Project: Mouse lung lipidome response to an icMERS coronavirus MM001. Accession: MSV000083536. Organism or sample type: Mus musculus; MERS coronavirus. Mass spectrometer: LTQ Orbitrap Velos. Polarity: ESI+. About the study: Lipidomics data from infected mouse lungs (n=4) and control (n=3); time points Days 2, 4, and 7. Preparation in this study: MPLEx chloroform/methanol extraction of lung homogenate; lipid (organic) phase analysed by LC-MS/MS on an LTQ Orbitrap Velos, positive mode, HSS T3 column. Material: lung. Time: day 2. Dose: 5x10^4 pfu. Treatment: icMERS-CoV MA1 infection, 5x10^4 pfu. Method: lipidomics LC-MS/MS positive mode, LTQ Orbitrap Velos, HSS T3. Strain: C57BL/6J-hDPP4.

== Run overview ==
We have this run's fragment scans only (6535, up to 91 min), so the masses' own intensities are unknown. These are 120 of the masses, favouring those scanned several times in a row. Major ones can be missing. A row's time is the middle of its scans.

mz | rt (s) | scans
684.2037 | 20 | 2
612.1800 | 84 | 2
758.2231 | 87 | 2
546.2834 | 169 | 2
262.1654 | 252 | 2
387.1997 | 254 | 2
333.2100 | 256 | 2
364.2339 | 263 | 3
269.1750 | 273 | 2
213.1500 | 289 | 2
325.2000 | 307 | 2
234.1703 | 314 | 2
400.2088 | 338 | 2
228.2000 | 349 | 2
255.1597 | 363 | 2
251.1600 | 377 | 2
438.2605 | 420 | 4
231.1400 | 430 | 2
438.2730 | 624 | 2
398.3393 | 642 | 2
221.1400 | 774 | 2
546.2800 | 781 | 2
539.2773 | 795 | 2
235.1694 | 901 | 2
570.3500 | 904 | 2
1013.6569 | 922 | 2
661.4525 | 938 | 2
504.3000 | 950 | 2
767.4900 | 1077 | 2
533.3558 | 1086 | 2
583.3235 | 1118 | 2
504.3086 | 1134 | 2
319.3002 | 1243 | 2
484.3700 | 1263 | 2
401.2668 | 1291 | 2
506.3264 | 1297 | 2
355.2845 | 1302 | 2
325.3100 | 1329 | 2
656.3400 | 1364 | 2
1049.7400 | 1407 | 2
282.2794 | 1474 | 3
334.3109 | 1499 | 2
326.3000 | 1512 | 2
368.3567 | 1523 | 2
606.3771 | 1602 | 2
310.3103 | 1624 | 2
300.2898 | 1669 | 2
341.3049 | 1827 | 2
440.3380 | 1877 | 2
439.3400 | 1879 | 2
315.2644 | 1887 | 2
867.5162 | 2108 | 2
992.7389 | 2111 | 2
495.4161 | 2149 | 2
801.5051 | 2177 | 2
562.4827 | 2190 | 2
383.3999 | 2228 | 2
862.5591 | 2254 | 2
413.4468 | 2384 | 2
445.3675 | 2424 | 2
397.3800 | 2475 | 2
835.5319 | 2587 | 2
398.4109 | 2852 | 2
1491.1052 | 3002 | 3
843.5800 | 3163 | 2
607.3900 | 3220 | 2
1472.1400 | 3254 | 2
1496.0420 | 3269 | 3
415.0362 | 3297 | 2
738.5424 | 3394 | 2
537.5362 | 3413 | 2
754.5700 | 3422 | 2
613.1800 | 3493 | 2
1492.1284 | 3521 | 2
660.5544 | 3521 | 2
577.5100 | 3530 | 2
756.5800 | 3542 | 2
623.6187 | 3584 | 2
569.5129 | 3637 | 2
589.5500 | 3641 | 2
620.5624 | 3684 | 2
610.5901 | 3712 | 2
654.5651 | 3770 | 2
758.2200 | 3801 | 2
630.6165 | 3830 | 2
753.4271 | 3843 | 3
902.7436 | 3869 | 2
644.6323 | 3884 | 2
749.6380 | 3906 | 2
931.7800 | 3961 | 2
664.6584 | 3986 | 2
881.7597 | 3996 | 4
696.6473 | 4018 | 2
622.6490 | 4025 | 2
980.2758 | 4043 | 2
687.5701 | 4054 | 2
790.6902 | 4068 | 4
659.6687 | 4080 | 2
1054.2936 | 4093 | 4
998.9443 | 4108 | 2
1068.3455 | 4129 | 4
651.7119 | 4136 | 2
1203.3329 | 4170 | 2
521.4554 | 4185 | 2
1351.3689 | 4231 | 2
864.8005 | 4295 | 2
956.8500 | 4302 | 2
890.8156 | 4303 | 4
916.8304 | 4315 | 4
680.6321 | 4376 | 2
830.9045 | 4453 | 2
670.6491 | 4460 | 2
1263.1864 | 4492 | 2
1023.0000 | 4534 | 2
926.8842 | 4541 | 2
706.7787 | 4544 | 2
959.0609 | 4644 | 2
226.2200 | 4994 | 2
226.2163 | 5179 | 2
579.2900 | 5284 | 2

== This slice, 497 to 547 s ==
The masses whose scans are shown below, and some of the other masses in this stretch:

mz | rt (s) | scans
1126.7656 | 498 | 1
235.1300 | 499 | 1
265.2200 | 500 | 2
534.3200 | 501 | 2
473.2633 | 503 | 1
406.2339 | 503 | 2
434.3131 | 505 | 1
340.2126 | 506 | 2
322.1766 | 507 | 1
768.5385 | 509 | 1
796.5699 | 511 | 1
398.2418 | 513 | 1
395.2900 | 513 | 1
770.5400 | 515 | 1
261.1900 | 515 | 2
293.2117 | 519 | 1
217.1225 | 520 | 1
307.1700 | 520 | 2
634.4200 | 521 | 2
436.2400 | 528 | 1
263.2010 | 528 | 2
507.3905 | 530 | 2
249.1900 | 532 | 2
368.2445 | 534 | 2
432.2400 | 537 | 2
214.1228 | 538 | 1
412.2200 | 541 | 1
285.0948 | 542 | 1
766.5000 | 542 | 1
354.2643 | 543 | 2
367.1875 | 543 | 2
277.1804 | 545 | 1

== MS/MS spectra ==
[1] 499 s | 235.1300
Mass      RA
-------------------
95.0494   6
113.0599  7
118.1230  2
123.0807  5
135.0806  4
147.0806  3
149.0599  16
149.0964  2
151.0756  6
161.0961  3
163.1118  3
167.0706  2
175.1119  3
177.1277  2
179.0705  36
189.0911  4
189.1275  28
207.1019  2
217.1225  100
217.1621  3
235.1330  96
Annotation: Likely formula C14H18O3 ([M+H]+, ion C14H19O3+).
Peak assignments: 235.1330 precursor | 217.1225 C14H17O2+ (H2O lost) | 189.1275 C13H17O+ (CH2O2 lost) | 189.0911 C12H13O2+ (C2H6O lost) | 179.0705 C10H11O3+ (C4H8 lost) | 151.0756 C9H11O2+ (C5H8O lost) | 149.0599 C9H9O2+ (C5H10O lost) | 135.0806 C9H11O+ | 123.0807 C8H11O+ | 113.0599 C6H9O2+ | 95.0494 C6H7O+

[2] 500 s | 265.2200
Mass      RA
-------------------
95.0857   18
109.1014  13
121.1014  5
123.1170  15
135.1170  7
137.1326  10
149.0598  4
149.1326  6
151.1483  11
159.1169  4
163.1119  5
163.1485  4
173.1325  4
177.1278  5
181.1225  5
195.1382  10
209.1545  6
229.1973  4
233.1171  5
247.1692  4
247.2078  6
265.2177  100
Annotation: No confident match or formula.

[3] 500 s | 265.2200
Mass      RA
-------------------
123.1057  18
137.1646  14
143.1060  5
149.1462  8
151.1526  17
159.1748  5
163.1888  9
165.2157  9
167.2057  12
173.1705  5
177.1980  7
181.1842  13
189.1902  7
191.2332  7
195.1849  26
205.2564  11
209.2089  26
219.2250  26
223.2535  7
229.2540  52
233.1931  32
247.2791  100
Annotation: Losses from the precursor: CH4O to 233.1931. Low-mass fragments fit 159.1748 C10H23O+.

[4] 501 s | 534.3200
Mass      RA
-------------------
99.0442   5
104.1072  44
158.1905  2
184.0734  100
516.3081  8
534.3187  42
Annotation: Likely the lipid PC 18:2 (C26H48NO8P, [M+H]+).
Peak assignments: 534.3187 precursor | 516.3081 C26H47NO7P+ (H2O lost) | 184.0734 C5H15NO4P+ | 104.1072 C5H14NO+ | 99.0442 C5H7O2+

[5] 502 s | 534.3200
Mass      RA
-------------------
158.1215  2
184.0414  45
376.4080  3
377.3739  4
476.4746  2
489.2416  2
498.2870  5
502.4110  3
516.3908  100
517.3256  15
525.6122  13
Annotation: The ion is C26H49NO8P+. A better scan would help confirm this. Much of the strong signal is not assigned to this ion.

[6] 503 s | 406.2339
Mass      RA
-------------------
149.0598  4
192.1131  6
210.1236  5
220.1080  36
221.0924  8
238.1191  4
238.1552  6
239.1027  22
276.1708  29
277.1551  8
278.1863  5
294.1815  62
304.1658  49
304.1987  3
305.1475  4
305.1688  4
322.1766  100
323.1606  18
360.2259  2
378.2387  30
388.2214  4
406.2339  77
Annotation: Candidate ion formulas, none certain: C21H32N3O5+, score 0.74. If right, neutral C21H31N3O5, [M+H]+. Assuming C21H32N3O5+: peaks explained: 388.2214 C21H30N3O4+, 378.2387 C20H32N3O4+, 323.1606 C16H23N2O5+, 322.1766 C16H24N3O4+, 305.1475 C16H21N2O4+, 304.1658 C16H22N3O3+, 294.1815 C15H24N3O3+, 278.1863 C15H24N3O2+, 277.1551 C15H21N2O3+, 276.1708 C15H22N3O2+, 239.1027 C11H15N2O4+, 238.1552 C12H20N3O2+, 238.1191 C11H16N3O3+, 221.0924 C11H13N2O3+, 220.1080 C11H14N3O2+, 210.1236 C10H16N3O2+, 192.1131 C10H14N3O+. Losses from the precursor: CO to 378.2387.

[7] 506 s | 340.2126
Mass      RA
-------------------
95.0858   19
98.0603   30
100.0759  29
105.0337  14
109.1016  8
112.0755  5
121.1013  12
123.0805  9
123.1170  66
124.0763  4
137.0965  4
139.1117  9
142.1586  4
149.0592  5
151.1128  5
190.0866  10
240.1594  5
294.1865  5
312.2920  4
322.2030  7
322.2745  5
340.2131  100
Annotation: Candidate ion formulas, none certain: C18H30NO5+, score 0.69. Assuming C18H30NO5+: assigned product ions: 322.2030 C18H28NO4+, 240.1594 C13H22NO3+, 151.1128 C10H15O+, 149.0592 C9H9O2+, 142.1586 C9H20N+, 139.1117 C9H15O+, 137.0965 C9H13O+, 124.0763 C7H10NO+, 123.1170 C9H15+, 123.0805 C8H11O+, 121.1013 C9H13+, 112.0755 C6H10NO+, 109.1016 C8H13+, 105.0337 C7H5O+, 100.0759 C5H10NO+, 98.0603 C5H8NO+, 95.0858 C7H11+. Losses from the precursor: H2O to 322.2030.

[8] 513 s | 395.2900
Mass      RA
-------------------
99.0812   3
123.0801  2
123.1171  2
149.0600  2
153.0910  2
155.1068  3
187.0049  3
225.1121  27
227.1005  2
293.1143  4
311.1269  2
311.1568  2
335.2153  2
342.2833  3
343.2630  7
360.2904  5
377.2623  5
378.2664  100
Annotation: Candidate ion formulas, none certain: C22H39N2O4+, score 0.91. Assuming C22H39N2O4+: fragments: 378.2664 C22H36NO4+, 225.1121 C12H17O4+. Losses from the precursor: NH3 to 378.2664.

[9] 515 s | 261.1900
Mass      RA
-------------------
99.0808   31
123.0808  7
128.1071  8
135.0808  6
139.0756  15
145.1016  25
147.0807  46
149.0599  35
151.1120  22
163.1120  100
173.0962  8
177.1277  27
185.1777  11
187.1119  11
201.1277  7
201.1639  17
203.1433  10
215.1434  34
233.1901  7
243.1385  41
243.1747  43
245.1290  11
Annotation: No annotation.

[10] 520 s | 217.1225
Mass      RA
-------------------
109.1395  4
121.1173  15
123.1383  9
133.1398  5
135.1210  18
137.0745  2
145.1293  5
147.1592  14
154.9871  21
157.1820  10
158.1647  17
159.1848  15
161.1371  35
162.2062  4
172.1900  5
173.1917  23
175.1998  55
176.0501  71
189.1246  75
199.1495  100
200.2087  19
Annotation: No confident match or formula.

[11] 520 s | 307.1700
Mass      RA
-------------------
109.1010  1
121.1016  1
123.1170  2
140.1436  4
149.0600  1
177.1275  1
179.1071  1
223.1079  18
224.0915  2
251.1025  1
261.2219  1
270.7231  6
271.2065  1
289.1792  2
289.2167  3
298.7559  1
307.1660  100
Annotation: Low-mass fragments fit 140.1436 C9H18N+, 123.1170 C9H15+.

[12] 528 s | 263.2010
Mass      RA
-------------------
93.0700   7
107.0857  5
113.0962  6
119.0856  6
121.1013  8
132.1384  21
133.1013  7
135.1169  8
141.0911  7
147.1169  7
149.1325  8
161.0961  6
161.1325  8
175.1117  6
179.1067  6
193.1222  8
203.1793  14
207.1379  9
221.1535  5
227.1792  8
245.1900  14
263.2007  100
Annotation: The ion is C17H27O2+.
Peak assignments: 263.2007 precursor | 245.1900 C17H25O+ (H2O lost) | 227.1792 C17H23+ (2 H2O lost) | 221.1535 C14H21O2+ (C3H6 lost) | 207.1379 C13H19O2+ (C4H8 lost) | 203.1793 C15H23+ (C2H4O2 lost) | 193.1222 C12H17O2+ (C5H10 lost) | 179.1067 C11H15O2+ (C6H12 lost) | 175.1117 C12H15O+ (C5H12O lost) | 161.1325 C12H17+ | 161.0961 C11H13O+ | 149.1325 C11H17+ | 147.1169 C11H15+ | 141.0911 C8H13O2+ | 135.1169 C10H15+ | 133.1013 C10H13+ | 121.1013 C9H13+ | 119.0856 C9H11+ | 113.0962 C7H13O+ | 107.0857 C8H11+ | 93.0700 C7H9+

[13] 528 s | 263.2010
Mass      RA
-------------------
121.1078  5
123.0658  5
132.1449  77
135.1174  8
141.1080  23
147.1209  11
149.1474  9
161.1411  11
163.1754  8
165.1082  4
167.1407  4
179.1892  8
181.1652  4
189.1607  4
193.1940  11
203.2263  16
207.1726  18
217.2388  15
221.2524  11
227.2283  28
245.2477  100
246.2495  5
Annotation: The ion is C17H27O2+. A better scan would help confirm this. Much of the strong signal is not assigned to this ion.

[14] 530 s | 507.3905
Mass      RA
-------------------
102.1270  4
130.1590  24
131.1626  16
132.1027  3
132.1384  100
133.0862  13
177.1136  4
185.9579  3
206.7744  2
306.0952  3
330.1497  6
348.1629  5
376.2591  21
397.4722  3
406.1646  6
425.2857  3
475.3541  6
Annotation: Candidate ion formulas, none certain: C28H51N4O4+, score 0.09. Low-mass fragments fit 132.1384 C7H18NO+, 130.1590 C8H20N+.

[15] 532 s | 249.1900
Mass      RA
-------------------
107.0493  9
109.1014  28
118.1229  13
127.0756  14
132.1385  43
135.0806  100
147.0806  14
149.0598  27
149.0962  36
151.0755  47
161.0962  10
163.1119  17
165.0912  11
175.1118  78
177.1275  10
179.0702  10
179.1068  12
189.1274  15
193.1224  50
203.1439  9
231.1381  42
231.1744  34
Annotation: No annotation.

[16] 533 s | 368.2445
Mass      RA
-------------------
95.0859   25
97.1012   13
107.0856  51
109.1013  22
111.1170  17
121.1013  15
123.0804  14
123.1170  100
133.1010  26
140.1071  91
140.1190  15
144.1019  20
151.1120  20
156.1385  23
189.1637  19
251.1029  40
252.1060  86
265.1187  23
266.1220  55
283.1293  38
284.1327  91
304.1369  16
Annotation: Low-mass fragments fit 133.1010 C10H13+, 123.1170 C9H15+, 121.1013 C9H13+, 111.1170 C8H15+, 109.1013 C8H13+, 107.0856 C8H11+, 97.1012 C7H13+, 95.0859 C7H11+.

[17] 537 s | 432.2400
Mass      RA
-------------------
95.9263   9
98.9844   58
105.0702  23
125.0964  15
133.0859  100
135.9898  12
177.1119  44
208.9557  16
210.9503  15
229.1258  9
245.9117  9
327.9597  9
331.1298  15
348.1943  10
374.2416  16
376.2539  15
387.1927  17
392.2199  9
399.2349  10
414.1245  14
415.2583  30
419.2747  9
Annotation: Low-mass fragments fit 105.0702 C8H9+.

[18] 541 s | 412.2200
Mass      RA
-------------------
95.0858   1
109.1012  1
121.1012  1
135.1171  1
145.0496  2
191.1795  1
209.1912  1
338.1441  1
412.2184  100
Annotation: Low-mass fragments fit 135.1171 C10H15+, 121.1012 C9H13+, 109.1012 C8H13+, 95.0858 C7H11+.

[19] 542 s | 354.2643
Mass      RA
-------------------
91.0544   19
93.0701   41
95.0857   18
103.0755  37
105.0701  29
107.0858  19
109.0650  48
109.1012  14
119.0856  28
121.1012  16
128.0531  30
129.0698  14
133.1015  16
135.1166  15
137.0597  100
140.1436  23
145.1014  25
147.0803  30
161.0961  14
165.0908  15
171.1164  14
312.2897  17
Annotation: Tentative composition C20H36NO4+.
Peak assignments: 171.1164 C13H15+ | 165.0908 C10H13O2+ | 161.0961 C11H13O+ | 147.0803 C10H11O+ | 145.1014 C11H13+ | 140.1436 C9H18N+ | 137.0597 C8H9O2+ | 135.1166 C10H15+ | 133.1015 C10H13+ | 129.0698 C10H9+ | 121.1012 C9H13+ | 119.0856 C9H11+ | 109.1012 C8H13+ | 109.0650 C7H9O+ | 107.0858 C8H11+ | 105.0701 C8H9+ | 103.0755 C5H11O2+ | 95.0857 C7H11+ | 93.0701 C7H9+ | 91.0544 C7H7+

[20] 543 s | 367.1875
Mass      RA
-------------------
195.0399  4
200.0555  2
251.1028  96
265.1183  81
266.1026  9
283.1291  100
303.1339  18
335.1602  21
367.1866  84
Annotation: Candidate ion formulas, none certain: C18H27N2O6+, score 0.18. Losses from the precursor: CH4O to 335.1602.

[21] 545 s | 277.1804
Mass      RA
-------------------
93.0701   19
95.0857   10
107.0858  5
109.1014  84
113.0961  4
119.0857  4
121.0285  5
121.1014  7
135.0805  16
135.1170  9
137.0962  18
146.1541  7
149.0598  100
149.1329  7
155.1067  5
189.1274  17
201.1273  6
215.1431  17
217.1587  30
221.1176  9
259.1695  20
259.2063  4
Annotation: Likely formula C17H24O3 ([M+H]+, ion C17H25O3+).
Peak assignments: 259.1695 C17H23O2+ (H2O lost) | 221.1176 C13H17O3+ (C4H8 lost) | 217.1587 C15H21O+ (C2H4O2 lost) | 215.1431 C15H19O+ (C2H6O2 lost) | 201.1273 C14H17O+ (C3H8O2 lost) | 189.1274 C13H17O+ (C4H8O2 lost) | 155.1067 C9H15O2+ | 149.1329 C11H17+ | 149.0598 C9H9O2+ | 137.0962 C9H13O+ | 135.1170 C10H15+ | 135.0805 C9H11O+ | 121.1014 C9H13+ | 121.0285 C7H5O2+ | 109.1014 C8H13+ | 107.0858 C8H11+ | 95.0857 C7H11+ | 93.0701 C7H9+

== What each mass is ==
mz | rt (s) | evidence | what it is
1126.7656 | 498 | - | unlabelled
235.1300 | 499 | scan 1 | probably C14H18O3 [M+H]+
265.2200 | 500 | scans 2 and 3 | unlabelled
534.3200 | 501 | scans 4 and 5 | likely PC 18:2, C26H48NO8P [M+H]+
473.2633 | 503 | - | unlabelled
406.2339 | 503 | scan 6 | unlabelled
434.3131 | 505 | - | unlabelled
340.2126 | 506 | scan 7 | unlabelled
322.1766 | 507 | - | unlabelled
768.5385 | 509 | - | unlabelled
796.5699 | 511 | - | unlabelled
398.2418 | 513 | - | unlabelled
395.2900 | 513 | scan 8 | unlabelled
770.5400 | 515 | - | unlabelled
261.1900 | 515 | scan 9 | unlabelled
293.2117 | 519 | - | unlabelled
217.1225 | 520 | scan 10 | unlabelled
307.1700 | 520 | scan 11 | unlabelled
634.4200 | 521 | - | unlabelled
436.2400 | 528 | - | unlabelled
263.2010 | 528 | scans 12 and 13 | C17H27O2+
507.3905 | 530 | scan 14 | unlabelled
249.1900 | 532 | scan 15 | unlabelled
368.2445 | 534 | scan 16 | unlabelled
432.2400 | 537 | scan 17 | unlabelled
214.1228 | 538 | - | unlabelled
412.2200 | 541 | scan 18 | unlabelled
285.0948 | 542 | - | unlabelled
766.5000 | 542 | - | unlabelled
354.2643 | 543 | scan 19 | tentatively C20H36NO4+
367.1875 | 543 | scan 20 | unlabelled
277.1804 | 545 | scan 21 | probably C17H24O3 [M+H]+